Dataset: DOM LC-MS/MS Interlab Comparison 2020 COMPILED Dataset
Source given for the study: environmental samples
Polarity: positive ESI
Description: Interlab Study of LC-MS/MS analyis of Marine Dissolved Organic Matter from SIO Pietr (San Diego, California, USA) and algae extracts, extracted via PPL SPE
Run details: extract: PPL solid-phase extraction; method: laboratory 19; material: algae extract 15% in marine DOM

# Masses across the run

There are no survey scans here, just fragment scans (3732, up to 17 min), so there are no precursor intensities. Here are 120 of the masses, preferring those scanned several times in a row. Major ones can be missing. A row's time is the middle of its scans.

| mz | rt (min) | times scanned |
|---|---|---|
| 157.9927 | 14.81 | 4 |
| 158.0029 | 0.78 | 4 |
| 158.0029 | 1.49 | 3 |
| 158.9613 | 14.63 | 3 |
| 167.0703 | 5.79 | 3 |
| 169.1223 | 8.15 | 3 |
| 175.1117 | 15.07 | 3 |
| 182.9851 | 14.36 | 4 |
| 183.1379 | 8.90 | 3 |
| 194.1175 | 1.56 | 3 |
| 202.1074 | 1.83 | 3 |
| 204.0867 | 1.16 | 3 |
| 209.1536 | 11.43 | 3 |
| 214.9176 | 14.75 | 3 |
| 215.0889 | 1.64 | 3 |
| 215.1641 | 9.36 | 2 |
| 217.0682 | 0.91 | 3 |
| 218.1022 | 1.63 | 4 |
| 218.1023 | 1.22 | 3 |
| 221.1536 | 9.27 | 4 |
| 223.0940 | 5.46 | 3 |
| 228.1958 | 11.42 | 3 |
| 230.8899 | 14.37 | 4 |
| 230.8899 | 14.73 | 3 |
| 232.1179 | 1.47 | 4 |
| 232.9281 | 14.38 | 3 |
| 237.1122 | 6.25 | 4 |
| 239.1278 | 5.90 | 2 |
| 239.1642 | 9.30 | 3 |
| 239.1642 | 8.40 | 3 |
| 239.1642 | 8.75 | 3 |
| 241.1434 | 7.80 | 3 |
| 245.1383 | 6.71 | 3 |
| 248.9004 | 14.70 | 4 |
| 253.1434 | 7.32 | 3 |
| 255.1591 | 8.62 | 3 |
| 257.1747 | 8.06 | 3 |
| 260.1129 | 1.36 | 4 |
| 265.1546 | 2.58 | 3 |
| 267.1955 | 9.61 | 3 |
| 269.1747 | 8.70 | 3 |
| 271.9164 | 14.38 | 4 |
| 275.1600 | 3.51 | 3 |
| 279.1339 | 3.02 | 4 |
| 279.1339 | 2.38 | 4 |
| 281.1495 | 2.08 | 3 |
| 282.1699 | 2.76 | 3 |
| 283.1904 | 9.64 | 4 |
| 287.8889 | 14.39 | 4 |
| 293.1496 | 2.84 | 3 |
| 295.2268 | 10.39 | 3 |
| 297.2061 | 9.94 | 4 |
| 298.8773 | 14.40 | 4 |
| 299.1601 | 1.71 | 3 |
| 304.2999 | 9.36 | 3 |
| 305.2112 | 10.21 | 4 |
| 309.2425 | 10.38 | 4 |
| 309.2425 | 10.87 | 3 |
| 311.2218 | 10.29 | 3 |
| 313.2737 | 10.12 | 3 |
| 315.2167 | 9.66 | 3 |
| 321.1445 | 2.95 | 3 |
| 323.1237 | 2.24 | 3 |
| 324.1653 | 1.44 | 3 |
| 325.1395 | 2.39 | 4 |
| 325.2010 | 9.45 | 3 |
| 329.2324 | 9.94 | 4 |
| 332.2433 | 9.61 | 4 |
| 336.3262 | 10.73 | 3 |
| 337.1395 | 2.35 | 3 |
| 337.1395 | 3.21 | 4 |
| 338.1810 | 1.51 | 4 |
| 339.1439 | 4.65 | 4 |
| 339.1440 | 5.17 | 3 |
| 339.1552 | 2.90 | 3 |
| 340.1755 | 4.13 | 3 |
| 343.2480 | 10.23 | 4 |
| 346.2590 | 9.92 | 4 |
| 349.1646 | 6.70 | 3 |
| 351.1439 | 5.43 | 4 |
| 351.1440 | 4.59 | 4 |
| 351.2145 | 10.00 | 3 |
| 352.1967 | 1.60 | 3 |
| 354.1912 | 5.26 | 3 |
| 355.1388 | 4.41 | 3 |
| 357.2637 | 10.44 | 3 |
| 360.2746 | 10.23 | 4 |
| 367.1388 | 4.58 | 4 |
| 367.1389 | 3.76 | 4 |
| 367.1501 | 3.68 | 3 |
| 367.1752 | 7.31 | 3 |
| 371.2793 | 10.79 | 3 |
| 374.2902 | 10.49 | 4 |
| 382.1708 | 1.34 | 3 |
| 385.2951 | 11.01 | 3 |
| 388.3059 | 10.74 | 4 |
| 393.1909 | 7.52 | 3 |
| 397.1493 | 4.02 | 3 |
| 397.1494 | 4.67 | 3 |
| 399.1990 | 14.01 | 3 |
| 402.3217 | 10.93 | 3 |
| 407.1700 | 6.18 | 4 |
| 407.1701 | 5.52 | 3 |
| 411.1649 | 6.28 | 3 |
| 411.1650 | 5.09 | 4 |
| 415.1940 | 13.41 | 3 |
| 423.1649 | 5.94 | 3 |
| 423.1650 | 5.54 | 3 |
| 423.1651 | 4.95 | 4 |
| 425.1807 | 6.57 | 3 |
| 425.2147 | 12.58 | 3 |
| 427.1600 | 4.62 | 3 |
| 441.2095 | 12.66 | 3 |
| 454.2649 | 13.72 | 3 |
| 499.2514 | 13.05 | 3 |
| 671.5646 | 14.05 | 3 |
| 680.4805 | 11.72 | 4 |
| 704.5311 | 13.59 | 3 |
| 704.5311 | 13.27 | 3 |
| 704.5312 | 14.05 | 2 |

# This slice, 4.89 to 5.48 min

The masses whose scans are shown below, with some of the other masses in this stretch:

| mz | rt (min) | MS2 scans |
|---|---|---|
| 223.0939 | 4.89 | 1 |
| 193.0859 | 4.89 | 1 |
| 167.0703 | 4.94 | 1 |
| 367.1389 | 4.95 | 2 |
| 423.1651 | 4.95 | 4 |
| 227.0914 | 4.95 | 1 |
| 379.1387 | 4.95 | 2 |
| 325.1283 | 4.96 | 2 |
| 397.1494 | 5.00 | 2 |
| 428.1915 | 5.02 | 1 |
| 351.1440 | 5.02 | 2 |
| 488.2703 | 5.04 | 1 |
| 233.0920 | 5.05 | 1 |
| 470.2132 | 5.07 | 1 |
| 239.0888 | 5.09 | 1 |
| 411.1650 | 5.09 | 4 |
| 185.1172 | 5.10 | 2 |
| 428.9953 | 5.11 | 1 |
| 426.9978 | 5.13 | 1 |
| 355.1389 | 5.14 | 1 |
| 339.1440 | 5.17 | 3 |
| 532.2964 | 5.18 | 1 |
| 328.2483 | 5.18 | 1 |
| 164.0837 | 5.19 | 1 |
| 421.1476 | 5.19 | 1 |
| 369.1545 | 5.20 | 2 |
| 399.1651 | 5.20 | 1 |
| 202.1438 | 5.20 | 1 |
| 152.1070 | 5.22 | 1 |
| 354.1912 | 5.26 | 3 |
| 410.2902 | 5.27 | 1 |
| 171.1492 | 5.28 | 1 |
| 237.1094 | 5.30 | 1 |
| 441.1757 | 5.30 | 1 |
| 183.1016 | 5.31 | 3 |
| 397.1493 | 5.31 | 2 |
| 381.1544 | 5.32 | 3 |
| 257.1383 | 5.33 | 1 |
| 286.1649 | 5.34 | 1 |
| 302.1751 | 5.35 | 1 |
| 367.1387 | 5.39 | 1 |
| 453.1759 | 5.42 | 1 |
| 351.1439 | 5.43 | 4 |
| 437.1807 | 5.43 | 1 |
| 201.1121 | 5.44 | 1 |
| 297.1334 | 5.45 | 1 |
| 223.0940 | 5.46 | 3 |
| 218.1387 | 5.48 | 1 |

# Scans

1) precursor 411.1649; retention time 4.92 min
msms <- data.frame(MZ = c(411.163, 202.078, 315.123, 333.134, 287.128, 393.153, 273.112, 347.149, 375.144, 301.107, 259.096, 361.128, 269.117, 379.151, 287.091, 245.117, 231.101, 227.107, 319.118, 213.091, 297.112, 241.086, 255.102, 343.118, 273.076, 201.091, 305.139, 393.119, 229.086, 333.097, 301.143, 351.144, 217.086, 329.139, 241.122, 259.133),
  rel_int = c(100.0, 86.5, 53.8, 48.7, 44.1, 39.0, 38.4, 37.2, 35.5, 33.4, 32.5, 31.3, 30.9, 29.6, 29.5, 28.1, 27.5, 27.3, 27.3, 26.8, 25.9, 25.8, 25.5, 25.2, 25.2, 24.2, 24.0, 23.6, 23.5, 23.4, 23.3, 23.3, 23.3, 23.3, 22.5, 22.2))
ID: Ion C20H27O9+, likely [M+H]+ of C20H26O9; structure open. Confidence 0.92.
Fragment ions:
411.163 = precursor
393.153 = C20H25O8+ (loss of H2O)
375.144 = C20H23O7+ (loss of 2 H2O)
361.128 = C19H21O7+
351.144 = C18H23O7+ (loss of C2H4O2)
347.149 = C19H23O6+ (loss of CH2O2 + H2O)
343.118 = C19H19O6+
333.134 = C18H21O6+ (loss of C2H6O3)
333.097 = C17H17O7+
329.139 = C19H21O5+
319.118 = C17H19O6+ (loss of C3H8O3)
315.123 = C18H19O5+
305.139 = C17H21O5+
301.143 = C18H21O4+
301.107 = C17H17O5+
297.112 = C18H17O4+
287.128 = C17H19O4+
273.112 = C16H17O4+
269.117 = C17H17O3+
259.133 = C16H19O3+
259.096 = C15H15O4+
245.117 = C15H17O3+
241.122 = C16H17O2+
231.101 = C14H15O3+
229.086 = C14H13O3+
227.107 = C15H15O2+
217.086 = C13H13O3+
213.091 = C14H13O2+
201.091 = C13H13O2+

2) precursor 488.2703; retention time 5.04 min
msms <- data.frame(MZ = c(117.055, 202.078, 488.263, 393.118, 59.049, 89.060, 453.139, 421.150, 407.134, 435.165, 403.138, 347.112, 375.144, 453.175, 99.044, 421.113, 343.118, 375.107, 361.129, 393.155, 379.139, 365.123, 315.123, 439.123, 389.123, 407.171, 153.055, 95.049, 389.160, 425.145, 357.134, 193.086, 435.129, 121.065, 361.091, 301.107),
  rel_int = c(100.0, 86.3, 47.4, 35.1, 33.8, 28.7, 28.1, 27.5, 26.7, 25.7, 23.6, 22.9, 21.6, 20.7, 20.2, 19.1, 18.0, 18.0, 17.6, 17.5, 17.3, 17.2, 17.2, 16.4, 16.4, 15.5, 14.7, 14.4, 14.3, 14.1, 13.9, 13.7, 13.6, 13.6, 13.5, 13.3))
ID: Ion C20H42NO12+, likely [M+NH4]+ of C20H38O12; structure open. Much of the strong signal is not assigned to this ion.

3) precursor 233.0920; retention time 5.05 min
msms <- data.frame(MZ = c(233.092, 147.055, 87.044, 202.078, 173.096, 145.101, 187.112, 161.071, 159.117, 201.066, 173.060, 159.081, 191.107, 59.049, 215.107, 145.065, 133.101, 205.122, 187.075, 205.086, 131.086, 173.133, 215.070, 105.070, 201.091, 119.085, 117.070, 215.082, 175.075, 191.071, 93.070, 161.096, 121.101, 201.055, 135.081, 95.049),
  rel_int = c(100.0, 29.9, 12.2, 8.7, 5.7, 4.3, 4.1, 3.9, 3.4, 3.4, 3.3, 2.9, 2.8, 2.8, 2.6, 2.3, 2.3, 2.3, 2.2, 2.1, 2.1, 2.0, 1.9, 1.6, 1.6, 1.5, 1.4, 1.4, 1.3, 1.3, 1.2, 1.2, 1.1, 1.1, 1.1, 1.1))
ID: Ion C12H13N2O3+, likely [M+H]+ of C12H12N2O3; structure open. Confidence 0.95.
Fragment ions:
233.092 = precursor
215.082 = C12H11N2O2+ (loss of H2O)
201.066 = C11H9N2O2+ (loss of CH4O)
191.071 = C11H11O3+ (loss of CH2N2)
175.075 = C11H11O2+ (loss of CH2N2O)
173.060 = C11H9O2+ (loss of CH4N2O)
161.071 = C9H9N2O+ (loss of C3H4O2)
159.081 = C11H11O+ (loss of CH2N2O2)
147.055 = C8H7N2O+ (loss of C4H6O2)
145.101 = C11H13+ (loss of CN2O3)
145.065 = C10H9O+ (loss of C2H4N2O2)
133.101 = C10H13+ (loss of C2N2O3)
131.086 = C10H11+
119.085 = C9H11+
117.070 = C9H9+
105.070 = C8H9+
87.044 = C4H7O2+
59.049 = C3H7O+

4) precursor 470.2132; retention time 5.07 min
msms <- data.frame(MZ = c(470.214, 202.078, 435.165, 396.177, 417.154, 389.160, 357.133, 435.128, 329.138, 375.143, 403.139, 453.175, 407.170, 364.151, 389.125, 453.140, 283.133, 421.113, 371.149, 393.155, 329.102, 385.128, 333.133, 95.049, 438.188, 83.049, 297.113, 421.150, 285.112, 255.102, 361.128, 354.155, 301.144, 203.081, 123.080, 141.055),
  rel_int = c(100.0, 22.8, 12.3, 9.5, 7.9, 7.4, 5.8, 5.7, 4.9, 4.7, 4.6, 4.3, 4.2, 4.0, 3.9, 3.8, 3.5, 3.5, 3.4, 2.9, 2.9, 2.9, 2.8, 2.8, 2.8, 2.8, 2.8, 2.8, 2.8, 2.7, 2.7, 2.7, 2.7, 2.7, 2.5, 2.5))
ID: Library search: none. No formula scored well. Precursor loses CH4O to 438.188. Small ions: 141.055 C7H9O3+, 95.049 C6H7O+, 83.049 C5H7O+.

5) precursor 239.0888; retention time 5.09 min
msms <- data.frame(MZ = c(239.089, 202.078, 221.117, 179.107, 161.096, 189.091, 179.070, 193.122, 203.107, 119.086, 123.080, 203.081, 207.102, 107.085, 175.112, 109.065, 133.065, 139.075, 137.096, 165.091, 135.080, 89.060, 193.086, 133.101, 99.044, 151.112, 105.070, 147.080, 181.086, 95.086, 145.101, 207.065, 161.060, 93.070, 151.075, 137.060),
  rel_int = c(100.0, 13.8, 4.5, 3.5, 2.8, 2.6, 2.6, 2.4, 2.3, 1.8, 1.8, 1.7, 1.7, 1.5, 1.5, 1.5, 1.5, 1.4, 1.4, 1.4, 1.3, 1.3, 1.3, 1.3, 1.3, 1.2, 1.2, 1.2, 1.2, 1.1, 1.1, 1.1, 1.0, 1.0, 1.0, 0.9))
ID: Ion formula probably C10H16NaO5+.

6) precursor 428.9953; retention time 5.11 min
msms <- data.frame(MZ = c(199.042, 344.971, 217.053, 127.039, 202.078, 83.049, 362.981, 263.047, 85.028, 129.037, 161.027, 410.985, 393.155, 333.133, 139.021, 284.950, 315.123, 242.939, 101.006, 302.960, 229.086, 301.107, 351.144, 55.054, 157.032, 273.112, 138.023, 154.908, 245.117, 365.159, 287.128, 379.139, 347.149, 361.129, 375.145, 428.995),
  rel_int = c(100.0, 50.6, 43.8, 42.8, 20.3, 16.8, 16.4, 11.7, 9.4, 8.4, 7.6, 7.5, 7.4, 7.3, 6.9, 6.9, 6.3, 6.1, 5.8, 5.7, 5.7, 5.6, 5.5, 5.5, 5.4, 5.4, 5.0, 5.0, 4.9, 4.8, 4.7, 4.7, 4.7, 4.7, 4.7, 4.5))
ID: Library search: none. No formula scored well. Small ions: 127.039 C6H7O3+, 85.028 C4H5O2+, 83.049 C5H7O+, 55.054 C4H7+.

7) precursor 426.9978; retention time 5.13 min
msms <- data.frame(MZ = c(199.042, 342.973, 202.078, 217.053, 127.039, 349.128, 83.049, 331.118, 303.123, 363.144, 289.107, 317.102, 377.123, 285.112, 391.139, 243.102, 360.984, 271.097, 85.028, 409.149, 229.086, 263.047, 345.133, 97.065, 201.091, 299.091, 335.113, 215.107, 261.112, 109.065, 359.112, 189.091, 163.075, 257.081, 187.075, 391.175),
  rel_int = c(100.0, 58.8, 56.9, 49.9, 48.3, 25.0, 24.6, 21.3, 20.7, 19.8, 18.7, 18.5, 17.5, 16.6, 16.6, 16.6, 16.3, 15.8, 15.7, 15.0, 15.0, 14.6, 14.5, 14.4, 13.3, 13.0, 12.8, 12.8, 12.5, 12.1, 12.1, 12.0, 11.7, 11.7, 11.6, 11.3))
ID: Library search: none. No formula scored well. Small ions: 127.039 C6H7O3+, 109.065 C7H9O+, 97.065 C6H9O+, 85.028 C4H5O2+, 83.049 C5H7O+.

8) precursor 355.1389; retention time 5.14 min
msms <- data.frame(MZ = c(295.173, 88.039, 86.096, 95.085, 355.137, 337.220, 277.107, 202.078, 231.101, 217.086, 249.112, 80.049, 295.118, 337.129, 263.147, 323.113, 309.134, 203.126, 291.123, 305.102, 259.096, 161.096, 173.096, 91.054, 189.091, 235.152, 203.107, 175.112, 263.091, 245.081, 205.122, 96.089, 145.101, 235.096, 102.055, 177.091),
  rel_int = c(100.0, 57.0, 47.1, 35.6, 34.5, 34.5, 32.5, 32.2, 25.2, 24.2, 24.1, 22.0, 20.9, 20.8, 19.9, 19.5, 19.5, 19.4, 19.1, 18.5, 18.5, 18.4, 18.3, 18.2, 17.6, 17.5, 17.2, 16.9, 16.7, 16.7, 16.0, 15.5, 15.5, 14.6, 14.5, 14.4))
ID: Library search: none. No formula scored well. Precursor loses H2O to 337.129, CH4O to 323.113, CH2O2 to 309.134, C2H4O2 to 295.118. Small ions: 145.101 C11H13+, 102.055 C4H8NO2+, 95.085 C7H11+, 91.054 C7H7+, 88.039 C3H6NO2+, 86.096 C5H12N+, 80.049 C5H6N+. Commonly read as 91.054 (benzyl or tropylium), 86.096 (leucine or isoleucine immonium), though other structures fit.

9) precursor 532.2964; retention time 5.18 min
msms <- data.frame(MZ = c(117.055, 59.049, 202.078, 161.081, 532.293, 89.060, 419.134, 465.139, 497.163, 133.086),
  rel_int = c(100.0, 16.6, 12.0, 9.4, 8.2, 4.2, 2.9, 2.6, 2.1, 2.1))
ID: Ion C22H46NO13+, likely [M+NH4]+ of C22H42O13; structure open. Confidence 0.83. Likely class: Carboxylic acids and derivatives.
Chance of each structure for C22H42O13 [M+NH4]+:
COC(=O)COCCOCCOCCOCCOCCOCCOCCOCCOCC(=O)OC: 0.06
O=C(O)CCOCCOCCOCCOCCOCCOCCOCCOCCOCCC(=O)O: 0.05
something else: 0.89
Fragment ions:
532.293 = precursor
161.081 = C7H13O4+
117.055 = C5H9O3+
89.060 = C4H9O2+
59.049 = C3H7O+

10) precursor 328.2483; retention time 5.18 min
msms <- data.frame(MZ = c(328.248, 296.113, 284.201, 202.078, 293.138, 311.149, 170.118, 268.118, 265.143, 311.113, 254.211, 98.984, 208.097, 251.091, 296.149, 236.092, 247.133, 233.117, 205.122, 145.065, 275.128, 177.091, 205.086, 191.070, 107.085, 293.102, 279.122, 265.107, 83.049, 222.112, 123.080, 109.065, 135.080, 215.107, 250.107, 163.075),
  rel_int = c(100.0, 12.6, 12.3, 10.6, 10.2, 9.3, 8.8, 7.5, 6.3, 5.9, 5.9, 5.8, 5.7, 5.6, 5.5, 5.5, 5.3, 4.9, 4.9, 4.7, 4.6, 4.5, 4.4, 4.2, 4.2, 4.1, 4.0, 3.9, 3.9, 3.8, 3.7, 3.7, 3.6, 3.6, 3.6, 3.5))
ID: Ion formula probably C18H34NO4+. The call may need more than this one scan.

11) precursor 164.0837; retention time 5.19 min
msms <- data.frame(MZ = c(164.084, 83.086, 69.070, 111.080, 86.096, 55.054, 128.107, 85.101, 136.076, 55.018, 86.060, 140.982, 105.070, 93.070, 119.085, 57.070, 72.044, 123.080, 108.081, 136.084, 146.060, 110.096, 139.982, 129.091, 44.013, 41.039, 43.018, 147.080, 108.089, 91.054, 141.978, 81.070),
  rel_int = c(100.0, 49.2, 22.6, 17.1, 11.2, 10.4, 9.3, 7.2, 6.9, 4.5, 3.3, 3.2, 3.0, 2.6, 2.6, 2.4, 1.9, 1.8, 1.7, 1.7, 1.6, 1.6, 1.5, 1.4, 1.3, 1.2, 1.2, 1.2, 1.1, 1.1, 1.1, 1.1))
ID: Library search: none. No formula scored well. Precursor loses HCl to 128.107. Small ions: 136.076 C8H10NO+, 128.107 C7H14NO+, 119.085 C9H11+, 111.080 C7H11O+, 105.070 C8H9+, 93.070 C7H9+, 86.096 C5H12N+, 86.060 C4H8NO+, 85.101 C6H13+, 83.086 C6H11+, 69.070 C5H9+, 55.054 C4H7+, 55.018 C3H3O+. Commonly read as 86.096 (leucine or isoleucine immonium), though other structures fit.

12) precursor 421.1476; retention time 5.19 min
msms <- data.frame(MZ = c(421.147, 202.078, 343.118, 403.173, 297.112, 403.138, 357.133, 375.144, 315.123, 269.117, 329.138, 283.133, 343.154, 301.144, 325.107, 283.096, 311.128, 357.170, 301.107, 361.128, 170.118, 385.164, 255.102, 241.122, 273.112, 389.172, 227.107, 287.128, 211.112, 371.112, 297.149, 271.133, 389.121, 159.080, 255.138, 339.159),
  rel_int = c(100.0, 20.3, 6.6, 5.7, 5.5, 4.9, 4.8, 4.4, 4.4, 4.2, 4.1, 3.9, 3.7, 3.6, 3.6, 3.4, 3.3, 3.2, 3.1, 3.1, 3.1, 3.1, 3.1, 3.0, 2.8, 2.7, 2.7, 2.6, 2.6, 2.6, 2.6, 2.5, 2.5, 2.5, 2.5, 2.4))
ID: Ion C21H25O9+, likely [M+H]+ of C21H24O9; structure open. A better scan would help confirm this. Confidence 0.78.
Fragment ions:
421.147 = precursor
403.138 = C21H23O8+ (loss of H2O)
375.144 = C20H23O7+ (loss of CH2O2)
371.112 = C20H19O7+
361.128 = C19H21O7+ (loss of C2H4O2)
357.133 = C20H21O6+ (loss of CH2O2 + H2O)
343.154 = C20H23O5+ (loss of CH2O4)
343.118 = C19H19O6+ (loss of C2H6O3)
329.138 = C19H21O5+ (loss of C2H4O4)
325.107 = C19H17O5+
315.123 = C18H19O5+
311.128 = C19H19O4+
301.144 = C18H21O4+
301.107 = C17H17O5+
297.149 = C19H21O3+
297.112 = C18H17O4+
287.128 = C17H19O4+
283.133 = C18H19O3+
283.096 = C17H15O4+
273.112 = C16H17O4+
271.133 = C17H19O3+
269.117 = C17H17O3+
255.138 = C17H19O2+
255.102 = C16H15O3+
241.122 = C16H17O2+
227.107 = C15H15O2+
211.112 = C15H15O+
159.080 = C11H11O+

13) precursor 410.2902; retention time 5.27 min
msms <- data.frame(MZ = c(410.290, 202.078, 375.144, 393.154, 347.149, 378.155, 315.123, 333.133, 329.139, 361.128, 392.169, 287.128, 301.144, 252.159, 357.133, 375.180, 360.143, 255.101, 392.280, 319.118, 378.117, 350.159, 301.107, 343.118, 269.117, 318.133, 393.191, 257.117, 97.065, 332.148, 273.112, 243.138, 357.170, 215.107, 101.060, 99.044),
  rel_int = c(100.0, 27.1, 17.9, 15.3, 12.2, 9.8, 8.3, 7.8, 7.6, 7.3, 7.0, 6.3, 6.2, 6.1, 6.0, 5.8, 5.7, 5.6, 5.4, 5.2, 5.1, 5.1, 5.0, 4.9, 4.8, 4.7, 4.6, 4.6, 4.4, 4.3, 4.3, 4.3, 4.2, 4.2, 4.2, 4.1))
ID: Ion formula probably C23H40NO5+.

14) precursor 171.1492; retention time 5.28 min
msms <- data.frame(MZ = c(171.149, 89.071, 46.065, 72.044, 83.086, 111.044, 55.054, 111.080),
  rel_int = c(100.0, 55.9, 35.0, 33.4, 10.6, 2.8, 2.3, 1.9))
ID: C9H18N2O, seen as [M+H]+; assigned to 3-Cyclohexyl-1,1-dimethylurea, CN(C)C(=O)NC1CCCCC1. Confidence 0.91. Likely class: Organic carbonic acids and derivatives.
Chance of each structure for C9H18N2O [M+H]+:
3-Cyclohexyl-1,1-dimethylurea, CN(C)C(=O)NC1CCCCC1: 0.91
something else: 0.09
Fragment ions:
171.149 = precursor
89.071 = C3H9N2O+ (loss of C6H10)
83.086 = C6H11+ (loss of C3H8N2O)
72.044 = C3H6NO+ (loss of C6H13N)
55.054 = C4H7+
46.065 = C2H8N+

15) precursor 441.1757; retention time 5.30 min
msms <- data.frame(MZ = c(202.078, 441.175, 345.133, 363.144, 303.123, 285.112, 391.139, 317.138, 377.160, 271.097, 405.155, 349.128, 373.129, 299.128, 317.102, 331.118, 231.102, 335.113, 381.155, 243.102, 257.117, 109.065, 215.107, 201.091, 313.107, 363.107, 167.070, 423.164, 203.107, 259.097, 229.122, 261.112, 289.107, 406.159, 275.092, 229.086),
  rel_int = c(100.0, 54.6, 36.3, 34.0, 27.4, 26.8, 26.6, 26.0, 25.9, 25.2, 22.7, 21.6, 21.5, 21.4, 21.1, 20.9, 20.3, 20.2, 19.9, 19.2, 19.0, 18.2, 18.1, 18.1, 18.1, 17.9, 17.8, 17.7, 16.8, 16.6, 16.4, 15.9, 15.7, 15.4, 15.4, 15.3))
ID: Ion C21H29O10+, likely [M+H]+ of C21H28O10; structure open. Confidence 0.85.
Fragment ions:
441.175 = precursor
423.164 = C21H27O9+ (loss of H2O)
405.155 = C21H25O8+ (loss of 2 H2O)
391.139 = C20H23O8+
381.155 = C19H25O8+ (loss of C2H4O2)
377.160 = C20H25O7+ (loss of CH2O2 + H2O)
373.129 = C20H21O7+
363.144 = C19H23O7+ (loss of C2H6O3)
363.107 = C18H19O8+
349.128 = C18H21O7+ (loss of C3H8O3)
345.133 = C19H21O6+
335.113 = C17H19O7+
331.118 = C18H19O6+
317.138 = C18H21O5+
313.107 = C18H17O5+
303.123 = C17H19O5+
299.128 = C18H19O4+
289.107 = C16H17O5+
275.092 = C15H15O5+
261.112 = C15H17O4+
259.097 = C15H15O4+
257.117 = C16H17O3+
243.102 = C15H15O3+
231.102 = C14H15O3+
229.122 = C15H17O2+
229.086 = C14H13O3+
215.107 = C14H15O2+
203.107 = C13H15O2+
201.091 = C13H13O2+
167.070 = C9H11O3+
109.065 = C7H9O+

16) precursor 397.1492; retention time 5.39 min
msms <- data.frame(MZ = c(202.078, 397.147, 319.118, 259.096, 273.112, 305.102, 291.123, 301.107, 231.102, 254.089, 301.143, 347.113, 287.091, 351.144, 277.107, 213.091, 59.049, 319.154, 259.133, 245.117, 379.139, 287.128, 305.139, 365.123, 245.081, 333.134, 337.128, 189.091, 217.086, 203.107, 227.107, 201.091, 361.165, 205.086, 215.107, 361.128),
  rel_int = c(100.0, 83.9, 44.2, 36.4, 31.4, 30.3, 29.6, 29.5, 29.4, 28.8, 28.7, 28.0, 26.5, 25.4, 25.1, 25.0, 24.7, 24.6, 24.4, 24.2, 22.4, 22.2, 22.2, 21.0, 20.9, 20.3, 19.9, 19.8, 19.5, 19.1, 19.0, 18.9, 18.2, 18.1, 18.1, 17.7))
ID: Ion C19H25O9+, likely [M+H]+ of C19H24O9; structure open. Confidence 0.93.
Fragment ions:
397.147 = precursor
379.139 = C19H23O8+ (loss of H2O)
365.123 = C18H21O8+ (loss of CH4O)
361.128 = C19H21O7+ (loss of 2 H2O)
351.144 = C18H23O7+ (loss of CH2O2)
347.113 = C18H19O7+
337.128 = C17H21O7+ (loss of C2H4O2)
333.134 = C18H21O6+ (loss of CH2O2 + H2O)
319.154 = C18H23O5+ (loss of CH2O4)
319.118 = C17H19O6+ (loss of C2H6O3)
305.139 = C17H21O5+ (loss of C2H4O4)
305.102 = C16H17O6+ (loss of C3H8O3)
301.143 = C18H21O4+ (loss of CH4O5)
301.107 = C17H17O5+
291.123 = C16H19O5+
287.128 = C17H19O4+
287.091 = C16H15O5+
277.107 = C15H17O5+
273.112 = C16H17O4+
259.133 = C16H19O3+
259.096 = C15H15O4+
245.117 = C15H17O3+
245.081 = C14H13O4+
231.102 = C14H15O3+
227.107 = C15H15O2+
217.086 = C13H13O3+
215.107 = C14H15O2+
213.091 = C14H13O2+
205.086 = C12H13O3+
203.107 = C13H15O2+
201.091 = C13H13O2+
189.091 = C12H13O2+
59.049 = C3H7O+

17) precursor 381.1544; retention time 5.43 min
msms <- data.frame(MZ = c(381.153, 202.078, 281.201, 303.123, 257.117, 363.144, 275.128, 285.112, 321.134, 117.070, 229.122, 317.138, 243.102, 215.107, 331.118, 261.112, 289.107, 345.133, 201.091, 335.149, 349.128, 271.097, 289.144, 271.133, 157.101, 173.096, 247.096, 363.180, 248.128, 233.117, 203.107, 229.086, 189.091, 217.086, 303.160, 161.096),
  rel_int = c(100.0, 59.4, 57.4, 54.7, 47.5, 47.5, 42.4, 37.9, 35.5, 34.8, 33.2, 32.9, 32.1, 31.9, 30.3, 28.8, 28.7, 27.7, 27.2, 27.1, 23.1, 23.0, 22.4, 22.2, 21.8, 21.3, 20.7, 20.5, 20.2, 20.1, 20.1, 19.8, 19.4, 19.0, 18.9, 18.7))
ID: Ion C19H25O8+, likely [M+H]+ of C19H24O8; structure open. Confidence 0.94.
Fragment ions:
381.153 = precursor
363.144 = C19H23O7+ (loss of H2O)
349.128 = C18H21O7+ (loss of CH4O)
345.133 = C19H21O6+ (loss of 2 H2O)
335.149 = C18H23O6+ (loss of CH2O2)
331.118 = C18H19O6+
321.134 = C17H21O6+ (loss of C2H4O2)
317.138 = C18H21O5+ (loss of CH2O2 + H2O)
303.160 = C18H23O4+ (loss of CH2O4)
303.123 = C17H19O5+ (loss of C2H6O3)
289.144 = C17H21O4+ (loss of C2H4O4)
289.107 = C16H17O5+ (loss of C3H8O3)
285.112 = C17H17O4+
275.128 = C16H19O4+
271.133 = C17H19O3+
271.097 = C16H15O4+
261.112 = C15H17O4+
257.117 = C16H17O3+
247.096 = C14H15O4+
243.102 = C15H15O3+
233.117 = C14H17O3+
229.122 = C15H17O2+
229.086 = C14H13O3+
217.086 = C13H13O3+
215.107 = C14H15O2+
203.107 = C13H15O2+
201.091 = C13H13O2+
189.091 = C12H13O2+
173.096 = C12H13O+
161.096 = C11H13O+
157.101 = C12H13+
117.070 = C9H9+

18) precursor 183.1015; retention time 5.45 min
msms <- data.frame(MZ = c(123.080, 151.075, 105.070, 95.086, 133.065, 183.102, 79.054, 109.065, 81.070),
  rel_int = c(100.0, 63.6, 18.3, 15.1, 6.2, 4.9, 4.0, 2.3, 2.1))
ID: The ion is C10H15O3+. Confidence 1.00.
Fragment ions:
183.102 = precursor
151.075 = C9H11O2+ (loss of CH4O)
133.065 = C9H9O+
105.070 = C8H9+ (loss of C2H6O3)
95.086 = C7H11+ (loss of C3H4O3)

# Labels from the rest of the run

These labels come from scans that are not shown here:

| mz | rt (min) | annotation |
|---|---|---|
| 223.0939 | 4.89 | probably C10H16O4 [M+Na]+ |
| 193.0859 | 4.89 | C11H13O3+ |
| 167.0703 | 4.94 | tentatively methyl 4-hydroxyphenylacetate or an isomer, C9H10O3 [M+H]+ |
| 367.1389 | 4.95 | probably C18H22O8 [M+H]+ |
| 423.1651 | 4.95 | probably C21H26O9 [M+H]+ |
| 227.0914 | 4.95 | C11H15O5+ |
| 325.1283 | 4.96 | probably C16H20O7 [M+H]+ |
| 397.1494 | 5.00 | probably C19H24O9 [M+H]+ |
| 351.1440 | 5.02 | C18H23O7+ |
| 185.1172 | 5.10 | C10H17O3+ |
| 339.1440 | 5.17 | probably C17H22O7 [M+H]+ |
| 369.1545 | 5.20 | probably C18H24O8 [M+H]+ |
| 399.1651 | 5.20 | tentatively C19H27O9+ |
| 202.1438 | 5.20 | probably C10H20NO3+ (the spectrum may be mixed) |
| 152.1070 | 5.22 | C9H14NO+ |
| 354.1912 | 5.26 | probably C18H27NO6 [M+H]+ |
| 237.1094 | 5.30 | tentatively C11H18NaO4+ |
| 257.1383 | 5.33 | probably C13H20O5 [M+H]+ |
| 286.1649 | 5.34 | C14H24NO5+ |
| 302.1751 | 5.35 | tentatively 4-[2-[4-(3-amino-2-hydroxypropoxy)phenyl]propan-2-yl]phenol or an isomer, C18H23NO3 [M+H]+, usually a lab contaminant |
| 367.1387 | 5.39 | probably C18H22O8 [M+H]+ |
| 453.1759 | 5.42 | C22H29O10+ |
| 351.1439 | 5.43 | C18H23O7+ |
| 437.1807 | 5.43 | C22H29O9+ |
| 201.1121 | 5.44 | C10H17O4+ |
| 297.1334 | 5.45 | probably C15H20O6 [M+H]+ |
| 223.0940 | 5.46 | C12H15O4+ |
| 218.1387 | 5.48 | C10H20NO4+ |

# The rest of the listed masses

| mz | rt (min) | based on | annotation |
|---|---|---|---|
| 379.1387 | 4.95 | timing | probably [M+H-H2O]+ of the molecule that gives 397.1494 (C19H24O9) |
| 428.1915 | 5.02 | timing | probably [M+NH4]+ of the molecule that gives 411.1650 (C20H26O9) |
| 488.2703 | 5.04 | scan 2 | probably C20H38O12 [M+NH4]+ (the spectrum may be mixed) |
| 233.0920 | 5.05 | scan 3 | probably C12H12N2O3 [M+H]+ |
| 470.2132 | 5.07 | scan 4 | no label |
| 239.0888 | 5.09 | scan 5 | tentatively C10H16NaO5+ |
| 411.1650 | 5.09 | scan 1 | probably C20H26O9 [M+H]+ |
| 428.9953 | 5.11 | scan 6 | no label |
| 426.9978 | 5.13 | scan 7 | no label |
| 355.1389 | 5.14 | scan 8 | no label |
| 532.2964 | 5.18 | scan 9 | probably C22H42O13 [M+NH4]+ |
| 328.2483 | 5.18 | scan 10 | tentatively C18H34NO4+ |
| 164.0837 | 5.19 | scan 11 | no label |
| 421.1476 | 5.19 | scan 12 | probably C21H24O9 [M+H]+ |
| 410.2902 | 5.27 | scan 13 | tentatively C23H40NO5+ |
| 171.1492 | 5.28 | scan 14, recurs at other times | 3-Cyclohexyl-1,1-dimethylurea, C9H18N2O [M+H]+ (perhaps background, or a peak's tail) |
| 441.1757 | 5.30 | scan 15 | probably C21H28O10 [M+H]+ |
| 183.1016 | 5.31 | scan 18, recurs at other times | C10H15O3+ (perhaps background, or a peak's tail) |
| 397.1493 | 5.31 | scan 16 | probably C19H24O9 [M+H]+ |
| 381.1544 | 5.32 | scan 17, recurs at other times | probably C19H24O8 [M+H]+ (perhaps background, or a peak's tail) |

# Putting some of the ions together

- At 5.00 min, 2 masses probably come from one molecule, C19H24O9: 397.1494 [M+H]+ and 379.1387 [M+H-H2O]+.
- At 5.09 min, 2 masses probably come from one molecule, C20H26O9: 411.1650 [M+H]+ and 428.1915 [M+NH4]+.